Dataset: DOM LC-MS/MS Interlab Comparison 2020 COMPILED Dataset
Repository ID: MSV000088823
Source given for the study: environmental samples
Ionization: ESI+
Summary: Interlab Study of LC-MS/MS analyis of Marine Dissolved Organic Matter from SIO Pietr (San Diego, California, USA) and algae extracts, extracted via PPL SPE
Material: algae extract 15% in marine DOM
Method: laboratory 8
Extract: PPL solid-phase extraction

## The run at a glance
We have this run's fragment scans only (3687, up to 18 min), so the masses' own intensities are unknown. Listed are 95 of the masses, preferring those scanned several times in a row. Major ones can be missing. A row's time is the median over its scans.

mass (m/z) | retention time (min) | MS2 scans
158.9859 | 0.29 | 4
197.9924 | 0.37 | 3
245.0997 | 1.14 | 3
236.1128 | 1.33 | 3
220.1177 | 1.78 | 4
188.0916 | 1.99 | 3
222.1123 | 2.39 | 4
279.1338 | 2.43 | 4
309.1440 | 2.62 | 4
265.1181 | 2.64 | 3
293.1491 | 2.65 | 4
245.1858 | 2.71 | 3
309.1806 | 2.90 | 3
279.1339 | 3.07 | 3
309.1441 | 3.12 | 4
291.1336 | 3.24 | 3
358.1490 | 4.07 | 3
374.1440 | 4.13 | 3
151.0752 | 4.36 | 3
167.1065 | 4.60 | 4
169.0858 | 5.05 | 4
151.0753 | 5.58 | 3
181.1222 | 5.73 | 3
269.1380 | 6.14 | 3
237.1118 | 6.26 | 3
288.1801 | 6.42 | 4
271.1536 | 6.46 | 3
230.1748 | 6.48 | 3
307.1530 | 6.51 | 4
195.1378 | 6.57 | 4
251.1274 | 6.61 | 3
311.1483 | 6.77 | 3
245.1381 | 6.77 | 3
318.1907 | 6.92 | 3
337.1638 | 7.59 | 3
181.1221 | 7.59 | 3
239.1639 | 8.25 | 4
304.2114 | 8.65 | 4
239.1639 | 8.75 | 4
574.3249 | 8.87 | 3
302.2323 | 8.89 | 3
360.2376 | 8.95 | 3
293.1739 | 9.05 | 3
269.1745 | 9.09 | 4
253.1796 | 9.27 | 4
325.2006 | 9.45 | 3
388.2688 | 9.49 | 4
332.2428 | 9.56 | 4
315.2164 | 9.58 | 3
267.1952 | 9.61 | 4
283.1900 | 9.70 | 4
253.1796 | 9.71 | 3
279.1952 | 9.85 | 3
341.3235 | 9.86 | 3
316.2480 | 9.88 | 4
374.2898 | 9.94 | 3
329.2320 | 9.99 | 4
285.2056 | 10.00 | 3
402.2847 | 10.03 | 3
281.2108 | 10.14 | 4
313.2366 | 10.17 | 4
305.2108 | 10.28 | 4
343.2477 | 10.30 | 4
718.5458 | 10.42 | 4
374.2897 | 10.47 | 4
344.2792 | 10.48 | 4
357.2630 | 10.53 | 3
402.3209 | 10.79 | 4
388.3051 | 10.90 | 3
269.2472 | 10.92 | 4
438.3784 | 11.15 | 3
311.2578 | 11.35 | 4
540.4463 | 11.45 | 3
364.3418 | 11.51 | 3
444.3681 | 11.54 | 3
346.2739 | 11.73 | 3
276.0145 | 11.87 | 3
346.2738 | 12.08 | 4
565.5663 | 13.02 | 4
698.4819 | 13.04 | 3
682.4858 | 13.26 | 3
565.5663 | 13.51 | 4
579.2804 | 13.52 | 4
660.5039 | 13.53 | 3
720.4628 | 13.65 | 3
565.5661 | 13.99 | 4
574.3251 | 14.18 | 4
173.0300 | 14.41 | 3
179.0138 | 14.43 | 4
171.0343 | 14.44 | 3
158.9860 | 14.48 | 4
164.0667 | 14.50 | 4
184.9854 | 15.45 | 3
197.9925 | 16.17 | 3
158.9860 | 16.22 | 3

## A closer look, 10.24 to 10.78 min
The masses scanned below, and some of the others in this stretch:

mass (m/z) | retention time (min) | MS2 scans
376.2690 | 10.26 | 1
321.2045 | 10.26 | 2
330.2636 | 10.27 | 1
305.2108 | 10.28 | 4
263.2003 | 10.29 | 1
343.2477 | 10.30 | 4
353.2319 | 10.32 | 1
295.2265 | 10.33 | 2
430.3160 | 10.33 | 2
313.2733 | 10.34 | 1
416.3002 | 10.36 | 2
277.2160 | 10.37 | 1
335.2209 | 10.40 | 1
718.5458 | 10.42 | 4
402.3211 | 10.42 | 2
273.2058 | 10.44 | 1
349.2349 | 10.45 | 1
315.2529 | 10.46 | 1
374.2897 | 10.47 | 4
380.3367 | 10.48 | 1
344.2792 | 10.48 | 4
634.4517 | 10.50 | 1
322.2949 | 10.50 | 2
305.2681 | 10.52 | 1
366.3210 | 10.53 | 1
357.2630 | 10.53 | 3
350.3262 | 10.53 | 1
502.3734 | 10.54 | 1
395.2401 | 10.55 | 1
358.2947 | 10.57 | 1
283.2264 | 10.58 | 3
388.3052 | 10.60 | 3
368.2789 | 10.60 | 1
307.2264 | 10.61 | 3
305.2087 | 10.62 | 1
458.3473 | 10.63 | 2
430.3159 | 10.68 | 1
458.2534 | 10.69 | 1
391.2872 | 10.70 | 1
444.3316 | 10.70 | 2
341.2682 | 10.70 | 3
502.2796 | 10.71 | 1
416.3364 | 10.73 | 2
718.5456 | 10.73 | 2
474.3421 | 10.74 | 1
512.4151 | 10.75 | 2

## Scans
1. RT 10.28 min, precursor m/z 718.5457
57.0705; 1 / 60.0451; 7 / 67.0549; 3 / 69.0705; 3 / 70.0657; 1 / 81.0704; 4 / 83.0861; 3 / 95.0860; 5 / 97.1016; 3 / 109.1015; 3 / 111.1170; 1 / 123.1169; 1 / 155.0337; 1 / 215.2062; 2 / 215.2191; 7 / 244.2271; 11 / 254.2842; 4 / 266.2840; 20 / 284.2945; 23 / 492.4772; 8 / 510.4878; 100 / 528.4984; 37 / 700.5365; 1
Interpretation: C39H76NO10+; most likely C39H75NO10 as [M+H]+. No structure assigned. Estimated probability 0.93. Likely class: Sphingolipids.
Peak formulas, by exact mass:
m/z 528.4984 C32H66NO4+
m/z 510.4878 C32H64NO3+
m/z 492.4772 C32H62NO2+
m/z 284.2945 C18H38NO+
m/z 266.2840 C18H36N+
m/z 244.2271 C14H30NO2+
m/z 95.0860 C7H11+
m/z 81.0704 C6H9+
m/z 60.0451 C2H6NO+
Possible structures for C39H75NO10 [M+H]+ (probability):
CCCCCCCCCCCCCCCC(O)C(COC1OC(C(=O)OC)C(O)C(O)C1O)NC(=O)C(O)CCCCCCCCCCCC, p=16%
something else, p=84%

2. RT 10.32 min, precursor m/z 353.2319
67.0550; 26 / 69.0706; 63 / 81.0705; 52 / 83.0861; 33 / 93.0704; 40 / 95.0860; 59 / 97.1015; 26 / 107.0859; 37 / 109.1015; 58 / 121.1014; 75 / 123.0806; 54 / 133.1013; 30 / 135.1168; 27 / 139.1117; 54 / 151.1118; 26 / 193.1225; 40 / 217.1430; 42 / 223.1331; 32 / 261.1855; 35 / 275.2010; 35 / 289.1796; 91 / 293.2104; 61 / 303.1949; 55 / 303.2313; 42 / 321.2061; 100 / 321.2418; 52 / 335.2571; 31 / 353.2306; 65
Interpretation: C20H33O5+; most likely C20H32O5 as [M+H]+. No structure assigned. Estimated probability 0.78.
Peak formulas, by exact mass:
m/z 353.2306 C20H33O5+ (precursor)
m/z 321.2061 C19H29O4+ (loss of CH4O)
m/z 289.1796 C18H25O3+
m/z 275.2010 C18H27O2+ (loss of C2H6O3)
m/z 261.1855 C17H25O2+ (loss of C3H8O3)
m/z 223.1331 C13H19O3+
m/z 217.1430 C11H21O4+
m/z 193.1225 C12H17O2+
m/z 151.1118 C10H15O+
m/z 139.1117 C9H15O+
m/z 135.1168 C10H15+
m/z 133.1013 C10H13+
m/z 123.0806 C8H11O+
m/z 121.1014 C9H13+
m/z 109.1015 C8H13+
m/z 107.0859 C8H11+
m/z 97.1015 C7H13+
m/z 95.0860 C7H11+
m/z 93.0704 C7H9+
m/z 83.0861 C6H11+
m/z 81.0705 C6H9+
m/z 69.0706 C5H9+
m/z 67.0550 C5H7+

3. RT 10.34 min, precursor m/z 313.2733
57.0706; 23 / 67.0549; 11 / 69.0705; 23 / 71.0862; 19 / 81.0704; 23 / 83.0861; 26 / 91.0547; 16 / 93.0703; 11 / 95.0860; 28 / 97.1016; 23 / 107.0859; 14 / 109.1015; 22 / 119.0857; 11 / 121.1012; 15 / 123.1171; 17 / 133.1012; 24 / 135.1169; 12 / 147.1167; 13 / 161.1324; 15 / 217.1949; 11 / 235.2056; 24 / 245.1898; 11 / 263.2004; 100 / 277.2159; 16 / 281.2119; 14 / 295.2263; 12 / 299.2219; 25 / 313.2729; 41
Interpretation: The ion is C19H37O3+. Estimated probability 0.97. Likely class: Glycerolipids. A better scan would help confirm this.
Peak formulas, by exact mass:
m/z 313.2729 C19H37O3+ (precursor)
m/z 235.2056 C16H27O+
m/z 217.1949 C16H25+
m/z 161.1324 C12H17+
m/z 147.1167 C11H15+
m/z 135.1169 C10H15+
m/z 133.1012 C10H13+
m/z 123.1171 C9H15+
m/z 121.1012 C9H13+
m/z 119.0857 C9H11+
m/z 109.1015 C8H13+
m/z 107.0859 C8H11+
m/z 97.1016 C7H13+
m/z 95.0860 C7H11+
m/z 93.0703 C7H9+
m/z 91.0547 C7H7+
m/z 83.0861 C6H11+
m/z 81.0704 C6H9+
m/z 71.0862 C5H11+
m/z 69.0705 C5H9+
m/z 67.0549 C5H7+
m/z 57.0706 C4H9+

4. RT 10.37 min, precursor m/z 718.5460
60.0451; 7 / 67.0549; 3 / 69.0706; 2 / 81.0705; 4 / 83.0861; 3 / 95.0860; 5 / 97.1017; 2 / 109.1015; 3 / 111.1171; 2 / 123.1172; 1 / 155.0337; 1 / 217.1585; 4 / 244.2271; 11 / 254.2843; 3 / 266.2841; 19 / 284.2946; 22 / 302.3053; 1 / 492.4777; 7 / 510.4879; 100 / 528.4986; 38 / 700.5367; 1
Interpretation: C39H76NO10+; most likely C39H75NO10 as [M+H]+. No structure assigned. Estimated probability 0.93. Likely class: Sphingolipids.
Peak formulas, by exact mass:
m/z 528.4986 C32H66NO4+
m/z 510.4879 C32H64NO3+
m/z 492.4777 C32H62NO2+
m/z 284.2946 C18H38NO+
m/z 266.2841 C18H36N+
m/z 244.2271 C14H30NO2+
m/z 217.1585 C15H21O+
m/z 95.0860 C7H11+
m/z 81.0705 C6H9+
m/z 60.0451 C2H6NO+
Possible structures for C39H75NO10 [M+H]+ (probability):
CCCCCCCCCCCCCCCC(O)C(COC1OC(C(=O)OC)C(O)C(O)C1O)NC(=O)C(O)CCCCCCCCCCCC, p=16%
something else, p=84%

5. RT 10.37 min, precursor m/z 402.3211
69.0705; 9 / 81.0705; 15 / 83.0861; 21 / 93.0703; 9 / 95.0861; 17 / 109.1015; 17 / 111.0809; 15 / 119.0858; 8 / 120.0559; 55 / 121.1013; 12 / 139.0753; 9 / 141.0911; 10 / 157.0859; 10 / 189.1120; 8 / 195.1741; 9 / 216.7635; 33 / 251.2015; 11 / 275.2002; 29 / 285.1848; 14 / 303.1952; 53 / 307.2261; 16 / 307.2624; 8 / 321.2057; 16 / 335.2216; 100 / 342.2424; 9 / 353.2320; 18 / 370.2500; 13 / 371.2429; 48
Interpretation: The ion is C22H44NO5+. A better scan would help confirm this. Some main peaks are unassigned, so the spectrum may be mixed.

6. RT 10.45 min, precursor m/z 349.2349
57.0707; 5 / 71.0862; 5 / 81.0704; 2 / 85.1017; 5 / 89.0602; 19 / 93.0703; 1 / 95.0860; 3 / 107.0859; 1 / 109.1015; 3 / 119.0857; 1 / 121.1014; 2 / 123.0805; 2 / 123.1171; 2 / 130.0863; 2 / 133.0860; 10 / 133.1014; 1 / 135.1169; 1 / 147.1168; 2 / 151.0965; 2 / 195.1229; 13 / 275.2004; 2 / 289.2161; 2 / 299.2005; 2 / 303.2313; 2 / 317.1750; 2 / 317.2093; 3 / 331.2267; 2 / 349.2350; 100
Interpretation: C19H34NaO4+; most likely C19H34O4 as [M+Na]+. No structure assigned. Another ion of the same compound would help confirm this. Estimated probability 0.78.
Peak formulas, by exact mass:
m/z 349.2350 C19H34NaO4+ (precursor)
m/z 317.2093 C18H30NaO3+ (loss of CH4O)
m/z 289.2161 C19H29O2+
m/z 275.2004 C18H27O2+
m/z 151.0965 C6H15O4+
m/z 147.1168 C11H15+
m/z 135.1169 C10H15+
m/z 133.1014 C10H13+
m/z 123.1171 C9H15+
m/z 123.0805 C8H11O+
m/z 121.1014 C9H13+
m/z 119.0857 C9H11+
m/z 109.1015 C8H13+
m/z 107.0859 C8H11+
m/z 95.0860 C7H11+
m/z 93.0703 C7H9+
m/z 85.1017 C6H13+
m/z 81.0704 C6H9+
m/z 71.0862 C5H11+
m/z 57.0707 C4H9+

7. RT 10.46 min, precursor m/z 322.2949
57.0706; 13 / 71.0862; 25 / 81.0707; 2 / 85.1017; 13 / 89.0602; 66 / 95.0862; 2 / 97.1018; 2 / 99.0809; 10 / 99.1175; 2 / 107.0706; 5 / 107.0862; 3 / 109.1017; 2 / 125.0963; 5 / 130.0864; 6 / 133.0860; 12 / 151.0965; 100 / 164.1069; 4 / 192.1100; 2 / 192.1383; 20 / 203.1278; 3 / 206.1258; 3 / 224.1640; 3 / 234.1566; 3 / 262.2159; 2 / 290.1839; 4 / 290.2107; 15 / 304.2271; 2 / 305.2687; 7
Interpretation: Tentatively 2-[2-(2-undecoxyethoxy)ethoxy]ethanol, CCCCCCCCCCCOCCOCCOCCO or a related isomer (C17H36O4, [M+NH4]+). Estimated probability 0.70. Likely class: Organooxygen compounds.
Peak formulas, by exact mass:
m/z 305.2687 C17H37O4+ (loss of NH3)
m/z 151.0965 C6H15O4+
m/z 125.0963 C8H13O+
m/z 107.0706 C4H11O3+
m/z 99.0809 C6H11O+
m/z 85.1017 C6H13+
m/z 71.0862 C5H11+
m/z 57.0706 C4H9+

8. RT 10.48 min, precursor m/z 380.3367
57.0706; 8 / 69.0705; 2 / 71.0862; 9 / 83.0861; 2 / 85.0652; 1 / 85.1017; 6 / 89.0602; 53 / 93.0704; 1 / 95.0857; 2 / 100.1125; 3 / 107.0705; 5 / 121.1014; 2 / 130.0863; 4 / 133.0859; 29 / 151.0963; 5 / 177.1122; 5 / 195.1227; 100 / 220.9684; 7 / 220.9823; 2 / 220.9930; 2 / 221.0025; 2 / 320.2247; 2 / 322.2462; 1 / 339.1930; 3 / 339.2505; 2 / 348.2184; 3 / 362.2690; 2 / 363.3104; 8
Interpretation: Likely 3,6,9,12-Tetraoxatetracosan-1-ol, CCCCCCCCCCCCOCCOCCOCCOCCO or a close isomer (C20H42O5, [M+NH4]+). Estimated probability 0.74. Likely class: Organooxygen compounds.
Peak formulas, by exact mass:
m/z 363.3104 C20H43O5+ (loss of NH3)
m/z 195.1227 C8H19O5+
m/z 151.0963 C6H15O4+
m/z 107.0705 C4H11O3+
m/z 85.1017 C6H13+
m/z 71.0862 C5H11+
m/z 57.0706 C4H9+

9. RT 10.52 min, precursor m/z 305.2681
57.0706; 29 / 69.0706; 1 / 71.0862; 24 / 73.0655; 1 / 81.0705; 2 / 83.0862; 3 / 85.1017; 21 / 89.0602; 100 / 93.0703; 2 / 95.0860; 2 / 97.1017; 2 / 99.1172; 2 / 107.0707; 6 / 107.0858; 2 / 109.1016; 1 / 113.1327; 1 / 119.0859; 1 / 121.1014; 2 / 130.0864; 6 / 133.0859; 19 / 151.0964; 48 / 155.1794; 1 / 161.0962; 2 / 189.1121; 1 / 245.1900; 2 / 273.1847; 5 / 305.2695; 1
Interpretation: Comes out with scan 7, and the two masses fit one molecule, C17H36O4, as [M+NH4]+ there and [M+H]+ here. Likely 2-[2-(2-undecoxyethoxy)ethoxy]ethanol, CCCCCCCCCCCOCCOCCOCCO or a close isomer (C17H36O4, [M+H]+). Estimated probability 0.71. Likely class: Organooxygen compounds.
Peak formulas, by exact mass:
m/z 305.2695 C17H37O4+ (precursor)
m/z 151.0964 C6H15O4+
m/z 107.0707 C4H11O3+
m/z 85.1017 C6H13+
m/z 71.0862 C5H11+
m/z 57.0706 C4H9+

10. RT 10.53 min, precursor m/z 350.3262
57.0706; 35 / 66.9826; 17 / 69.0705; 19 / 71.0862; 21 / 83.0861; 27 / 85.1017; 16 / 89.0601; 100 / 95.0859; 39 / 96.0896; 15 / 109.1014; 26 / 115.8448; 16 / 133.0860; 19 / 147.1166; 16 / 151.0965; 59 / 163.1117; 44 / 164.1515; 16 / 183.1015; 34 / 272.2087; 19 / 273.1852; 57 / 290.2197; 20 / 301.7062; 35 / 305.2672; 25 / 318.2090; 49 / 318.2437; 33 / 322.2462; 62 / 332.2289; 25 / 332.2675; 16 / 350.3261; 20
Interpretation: Best ion formula, uncertain: C19H44NO4+.

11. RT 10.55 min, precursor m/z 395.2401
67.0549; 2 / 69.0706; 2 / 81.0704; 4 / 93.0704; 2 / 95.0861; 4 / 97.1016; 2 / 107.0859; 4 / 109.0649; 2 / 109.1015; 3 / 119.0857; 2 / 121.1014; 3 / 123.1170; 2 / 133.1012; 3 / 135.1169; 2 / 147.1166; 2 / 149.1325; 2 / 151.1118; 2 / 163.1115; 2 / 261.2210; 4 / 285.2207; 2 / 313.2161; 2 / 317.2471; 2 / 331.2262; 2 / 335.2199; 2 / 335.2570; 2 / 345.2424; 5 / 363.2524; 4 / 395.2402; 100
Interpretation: Best ion formula, uncertain: C20H36NaO6+. Another ion of the same compound would help confirm this. Estimated probability 0.84.
Peak formulas, by exact mass:
m/z 395.2402 C20H36NaO6+ (precursor)
m/z 335.2199 C18H32NaO4+ (loss of C2H4O2)
m/z 261.2210 C18H29O+
m/z 163.1115 C11H15O+
m/z 151.1118 C10H15O+
m/z 149.1325 C11H17+
m/z 147.1166 C11H15+
m/z 135.1169 C10H15+
m/z 133.1012 C10H13+
m/z 123.1170 C9H15+
m/z 121.1014 C9H13+
m/z 119.0857 C9H11+
m/z 109.1015 C8H13+
m/z 109.0649 C7H9O+
m/z 107.0859 C8H11+
m/z 97.1016 C7H13+
m/z 95.0861 C7H11+
m/z 93.0704 C7H9+
m/z 81.0704 C6H9+
m/z 69.0706 C5H9+
m/z 67.0549 C5H7+

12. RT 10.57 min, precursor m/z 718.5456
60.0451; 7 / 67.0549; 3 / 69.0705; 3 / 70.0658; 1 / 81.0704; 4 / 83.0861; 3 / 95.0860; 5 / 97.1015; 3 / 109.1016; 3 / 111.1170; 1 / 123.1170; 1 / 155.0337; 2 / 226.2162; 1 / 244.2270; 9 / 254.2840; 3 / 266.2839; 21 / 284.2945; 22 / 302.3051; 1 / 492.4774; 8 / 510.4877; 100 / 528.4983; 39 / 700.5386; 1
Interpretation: C39H76NO10+; most likely C39H75NO10 as [M+H]+. No structure assigned. Estimated probability 0.93. Likely class: Sphingolipids.
Peak formulas, by exact mass:
m/z 528.4983 C32H66NO4+
m/z 510.4877 C32H64NO3+
m/z 492.4774 C32H62NO2+
m/z 284.2945 C18H38NO+
m/z 266.2839 C18H36N+
m/z 244.2270 C14H30NO2+
m/z 95.0860 C7H11+
m/z 81.0704 C6H9+
m/z 60.0451 C2H6NO+
Possible structures for C39H75NO10 [M+H]+ (probability):
CCCCCCCCCCCCCCCC(O)C(COC1OC(C(=O)OC)C(O)C(O)C1O)NC(=O)C(O)CCCCCCCCCCCC, p=16%
something else, p=84%

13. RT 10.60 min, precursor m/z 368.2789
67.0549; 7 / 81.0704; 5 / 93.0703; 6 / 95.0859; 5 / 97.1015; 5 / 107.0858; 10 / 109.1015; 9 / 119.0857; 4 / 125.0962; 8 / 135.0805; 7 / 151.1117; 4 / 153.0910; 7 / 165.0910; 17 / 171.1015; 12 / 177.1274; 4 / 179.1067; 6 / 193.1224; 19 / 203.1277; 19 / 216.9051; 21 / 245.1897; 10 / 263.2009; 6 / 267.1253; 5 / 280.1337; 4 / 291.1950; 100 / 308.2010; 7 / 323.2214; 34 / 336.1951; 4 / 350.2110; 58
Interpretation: C21H38NO4+; most likely C21H34O4 as [M+NH4]+. No structure assigned. Estimated probability 0.87.
Peak formulas, by exact mass:
m/z 323.2214 C19H31O4+ (loss of C2H7N)
m/z 291.1950 C18H27O3+
m/z 263.2009 C17H27O2+
m/z 203.1277 C10H19O4+
m/z 193.1224 C12H17O2+
m/z 179.1067 C11H15O2+
m/z 171.1015 C9H15O3+
m/z 165.0910 C10H13O2+
m/z 153.0910 C9H13O2+
m/z 151.1117 C10H15O+
m/z 135.0805 C9H11O+
m/z 125.0962 C8H13O+
m/z 109.1015 C8H13+
m/z 107.0858 C8H11+
m/z 97.1015 C7H13+
m/z 95.0859 C7H11+
m/z 93.0703 C7H9+
m/z 81.0704 C6H9+
m/z 67.0549 C5H7+

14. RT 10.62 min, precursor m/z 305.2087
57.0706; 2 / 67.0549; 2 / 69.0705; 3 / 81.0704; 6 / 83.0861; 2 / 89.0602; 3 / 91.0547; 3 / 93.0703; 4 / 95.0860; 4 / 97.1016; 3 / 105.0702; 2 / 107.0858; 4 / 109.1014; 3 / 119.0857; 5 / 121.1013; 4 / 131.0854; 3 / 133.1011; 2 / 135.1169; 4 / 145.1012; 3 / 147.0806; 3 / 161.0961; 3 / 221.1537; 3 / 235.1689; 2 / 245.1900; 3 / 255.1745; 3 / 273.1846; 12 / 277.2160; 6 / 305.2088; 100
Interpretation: By mass alone: 135.1169 C10H15+, 121.1013 C9H13+, 109.1014 C8H13+, 107.0858 C8H11+, 105.0702 C8H9+, 97.1016 C7H13+, 95.0860 C7H11+, 93.0703 C7H9+, 91.0547 C7H7+, 89.0602 C4H9O2+, 83.0861 C6H11+, 81.0704 C6H9+. Commonly read as 91.0547 (benzyl or tropylium), 89.0602 (polyethylene glycol unit), though other structures fit.

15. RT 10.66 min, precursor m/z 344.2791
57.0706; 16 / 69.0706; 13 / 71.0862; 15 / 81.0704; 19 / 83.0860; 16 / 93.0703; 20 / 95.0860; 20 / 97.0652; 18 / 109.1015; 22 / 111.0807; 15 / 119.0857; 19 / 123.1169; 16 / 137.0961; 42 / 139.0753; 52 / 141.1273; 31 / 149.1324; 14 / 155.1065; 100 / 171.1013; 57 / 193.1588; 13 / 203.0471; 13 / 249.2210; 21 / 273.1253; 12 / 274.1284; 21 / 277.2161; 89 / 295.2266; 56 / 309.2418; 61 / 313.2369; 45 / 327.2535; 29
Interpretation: This mass peaks at the same time as that of scan 6, and together they fit one molecule, C19H34O4, as [M+Na]+ there and [M+NH4]+ here. That would make the ion C19H38NO4+.
Peak formulas, by exact mass:
m/z 327.2535 C19H35O4+ (loss of NH3)
m/z 313.2369 C18H33O4+ (loss of CH5N)
m/z 295.2266 C18H31O3+
m/z 277.2161 C18H29O2+
m/z 249.2210 C17H29O+
m/z 171.1013 C9H15O3+
m/z 155.1065 C9H15O2+
m/z 149.1324 C11H17+
m/z 141.1273 C9H17O+
m/z 139.0753 C8H11O2+
m/z 137.0961 C9H13O+
m/z 123.1169 C9H15+
m/z 119.0857 C9H11+
m/z 111.0807 C7H11O+
m/z 109.1015 C8H13+
m/z 97.0652 C6H9O+
m/z 95.0860 C7H11+
m/z 93.0703 C7H9+
m/z 83.0860 C6H11+
m/z 81.0704 C6H9+
m/z 71.0862 C5H11+
m/z 69.0706 C5H9+
m/z 57.0706 C4H9+

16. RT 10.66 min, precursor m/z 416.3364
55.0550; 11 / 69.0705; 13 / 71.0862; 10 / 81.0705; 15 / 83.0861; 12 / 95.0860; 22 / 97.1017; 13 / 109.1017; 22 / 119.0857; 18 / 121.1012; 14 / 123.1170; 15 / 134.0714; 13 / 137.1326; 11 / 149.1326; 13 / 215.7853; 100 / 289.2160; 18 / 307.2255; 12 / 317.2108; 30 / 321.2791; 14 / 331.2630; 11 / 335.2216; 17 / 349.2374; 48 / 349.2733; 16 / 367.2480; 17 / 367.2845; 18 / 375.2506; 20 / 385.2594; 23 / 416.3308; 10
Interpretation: The ion is C23H46NO5+. A better scan would help confirm this.

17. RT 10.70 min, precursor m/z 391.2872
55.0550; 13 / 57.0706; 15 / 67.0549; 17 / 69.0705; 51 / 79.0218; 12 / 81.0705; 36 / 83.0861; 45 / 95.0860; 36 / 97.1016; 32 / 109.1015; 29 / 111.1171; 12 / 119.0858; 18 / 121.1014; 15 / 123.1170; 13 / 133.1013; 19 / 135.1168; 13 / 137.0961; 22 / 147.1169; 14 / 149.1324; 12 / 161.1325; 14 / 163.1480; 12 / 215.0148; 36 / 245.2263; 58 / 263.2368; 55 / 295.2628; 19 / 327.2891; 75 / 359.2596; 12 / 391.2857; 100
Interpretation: By mass alone: 163.1480 C12H19+, 161.1325 C12H17+, 149.1324 C11H17+, 147.1169 C11H15+, 137.0961 C9H13O+, 135.1168 C10H15+, 133.1013 C10H13+, 123.1170 C9H15+, 121.1014 C9H13+, 119.0858 C9H11+, 111.1171 C8H15+, 109.1015 C8H13+, 97.1016 C7H13+, 95.0860 C7H11+, 83.0861 C6H11+, 81.0705 C6H9+. Candidate ion formulas, none certain: C21H43O4S+, score 0.33.

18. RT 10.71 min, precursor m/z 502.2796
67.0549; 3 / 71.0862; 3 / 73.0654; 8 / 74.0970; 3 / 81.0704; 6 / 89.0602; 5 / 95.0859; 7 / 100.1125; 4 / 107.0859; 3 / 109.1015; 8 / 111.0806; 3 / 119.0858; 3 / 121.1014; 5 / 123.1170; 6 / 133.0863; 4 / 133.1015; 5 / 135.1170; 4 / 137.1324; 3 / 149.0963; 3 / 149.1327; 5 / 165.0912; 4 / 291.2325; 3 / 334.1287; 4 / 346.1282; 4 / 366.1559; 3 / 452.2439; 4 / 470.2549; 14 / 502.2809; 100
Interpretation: Best ion formula, uncertain: C28H40NO7+. Estimated probability 0.77.
Peak formulas, by exact mass:
m/z 502.2809 C28H40NO7+ (precursor)
m/z 470.2549 C27H36NO6+ (loss of CH4O)
m/z 452.2439 C27H34NO5+
m/z 366.1559 C18H24NO7+
m/z 346.1282 C18H20NO6+
m/z 334.1287 C17H20NO6+
m/z 291.2325 C19H31O2+
m/z 165.0912 C10H13O2+
m/z 149.1327 C11H17+
m/z 149.0963 C10H13O+
m/z 137.1324 C10H17+
m/z 135.1170 C10H15+
m/z 133.1015 C10H13+
m/z 123.1170 C9H15+
m/z 121.1014 C9H13+
m/z 119.0858 C9H11+
m/z 111.0806 C7H11O+
m/z 109.1015 C8H13+
m/z 107.0859 C8H11+
m/z 100.1125 C6H14N+
m/z 95.0859 C7H11+
m/z 81.0704 C6H9+
m/z 74.0970 C4H12N+
m/z 73.0654 C4H9O+
m/z 71.0862 C5H11+
m/z 67.0549 C5H7+

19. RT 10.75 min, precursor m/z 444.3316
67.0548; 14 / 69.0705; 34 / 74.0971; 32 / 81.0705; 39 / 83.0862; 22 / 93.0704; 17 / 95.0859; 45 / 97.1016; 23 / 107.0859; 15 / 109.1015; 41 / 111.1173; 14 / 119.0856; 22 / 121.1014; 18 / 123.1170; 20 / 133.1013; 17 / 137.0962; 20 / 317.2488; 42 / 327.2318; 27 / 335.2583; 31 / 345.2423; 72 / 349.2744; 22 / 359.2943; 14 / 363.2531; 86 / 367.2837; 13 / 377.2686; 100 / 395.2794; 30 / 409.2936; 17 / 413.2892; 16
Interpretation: Candidate ion formulas, none certain: C24H46NO6+, score 0.82. If C24H46NO6+: fragments: 395.2794 C23H39O5+, 377.2686 C23H37O4+, 363.2531 C22H35O4+, 349.2744 C22H37O3+, 345.2423 C22H33O3+, 335.2583 C21H35O3+, 327.2318 C22H31O2+, 317.2488 C21H33O2+, 137.0962 C9H13O+, 133.1013 C10H13+, 123.1170 C9H15+, 121.1014 C9H13+, 119.0856 C9H11+, 111.1173 C8H15+, 109.1015 C8H13+, 107.0859 C8H11+, 97.1016 C7H13+, 95.0859 C7H11+, 93.0704 C7H9+, 83.0862 C6H11+, 81.0705 C6H9+, 69.0705 C5H9+, 67.0548 C5H7+.

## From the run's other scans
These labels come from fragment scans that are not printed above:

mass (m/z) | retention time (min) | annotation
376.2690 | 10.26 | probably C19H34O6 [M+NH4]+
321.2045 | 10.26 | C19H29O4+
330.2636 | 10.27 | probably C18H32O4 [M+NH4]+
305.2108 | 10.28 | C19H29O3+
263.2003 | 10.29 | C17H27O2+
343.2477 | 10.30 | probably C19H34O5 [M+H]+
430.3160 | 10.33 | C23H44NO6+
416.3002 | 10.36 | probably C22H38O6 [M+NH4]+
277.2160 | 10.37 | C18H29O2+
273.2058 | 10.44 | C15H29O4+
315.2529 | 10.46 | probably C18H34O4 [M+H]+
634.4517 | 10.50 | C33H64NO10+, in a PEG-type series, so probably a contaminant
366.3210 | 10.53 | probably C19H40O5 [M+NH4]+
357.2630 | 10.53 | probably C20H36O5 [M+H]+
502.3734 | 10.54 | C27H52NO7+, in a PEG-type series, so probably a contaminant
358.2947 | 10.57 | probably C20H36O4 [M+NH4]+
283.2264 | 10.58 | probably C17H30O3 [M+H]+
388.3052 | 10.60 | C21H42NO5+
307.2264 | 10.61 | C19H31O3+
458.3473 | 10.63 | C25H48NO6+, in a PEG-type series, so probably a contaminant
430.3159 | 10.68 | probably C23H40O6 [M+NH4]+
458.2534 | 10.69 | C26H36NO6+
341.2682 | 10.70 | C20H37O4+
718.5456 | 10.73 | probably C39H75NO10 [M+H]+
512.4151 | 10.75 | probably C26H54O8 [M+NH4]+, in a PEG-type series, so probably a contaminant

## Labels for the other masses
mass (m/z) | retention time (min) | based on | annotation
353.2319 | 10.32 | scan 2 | probably C20H32O5 [M+H]+
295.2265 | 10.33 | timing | probably [M+H-H2O]+ of the molecule that gives 330.2636 (C18H32O4)
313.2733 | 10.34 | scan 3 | probably C19H37O3+
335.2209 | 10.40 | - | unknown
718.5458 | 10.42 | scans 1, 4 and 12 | probably C39H75NO10 [M+H]+
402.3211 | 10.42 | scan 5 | probably C22H44NO5+ (the spectrum may be mixed)
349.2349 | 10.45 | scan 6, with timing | probably [M+Na]+ of the molecule that gives 344.2792 (C19H34O4)
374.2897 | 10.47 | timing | probably [M+NH4]+ of the molecule that gives 357.2630 (C20H36O5)
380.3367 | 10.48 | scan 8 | likely 3,6,9,12-Tetraoxatetracosan-1-ol or an isomer, C20H42O5 [M+NH4]+, usually a lab contaminant
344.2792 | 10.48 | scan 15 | probably C19H34O4 [M+NH4]+
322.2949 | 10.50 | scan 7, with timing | probably [M+NH4]+ of the molecule that gives 305.2681 (likely 2-[2-(2-undecoxyethoxy)ethoxy]ethanol or an isomer), usually a lab contaminant
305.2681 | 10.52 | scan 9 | likely 2-[2-(2-undecoxyethoxy)ethoxy]ethanol or an isomer, C17H36O4 [M+H]+, usually a lab contaminant
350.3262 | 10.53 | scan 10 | tentatively C19H44NO4+, in a PEG-type series, so probably a contaminant
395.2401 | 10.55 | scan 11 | tentatively C20H36NaO6+
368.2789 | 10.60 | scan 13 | probably C21H34O4 [M+NH4]+
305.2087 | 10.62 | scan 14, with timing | probably [M+Na]+ of the molecule that gives 283.2264 (C17H30O3)
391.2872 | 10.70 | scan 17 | unknown
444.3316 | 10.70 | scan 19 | unknown
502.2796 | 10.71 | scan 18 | tentatively C28H40NO7+
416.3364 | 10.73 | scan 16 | probably C23H46NO5+
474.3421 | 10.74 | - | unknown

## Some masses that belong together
- At 10.27 min, 2 masses probably come from one molecule, C18H32O4: 330.2636 [M+NH4]+ and 295.2265 [M+H-H2O]+.
- At 10.48 min, 2 masses probably come from one molecule, C19H34O4: 344.2792 [M+NH4]+ and 349.2349 [M+Na]+.
- At 10.52 min, 2 masses probably come from one molecule, likely 2-[2-(2-undecoxyethoxy)ethoxy]ethanol or an isomer (C17H36O4), usually a lab contaminant: 305.2681 [M+H]+ and 322.2949 [M+NH4]+.
- At 10.53 min, 2 masses probably come from one molecule, C20H36O5: 357.2630 [M+H]+ and 374.2897 [M+NH4]+.
- At 10.58 min, 2 masses probably come from one molecule, C17H30O3: 283.2264 [M+H]+ and 305.2087 [M+Na]+.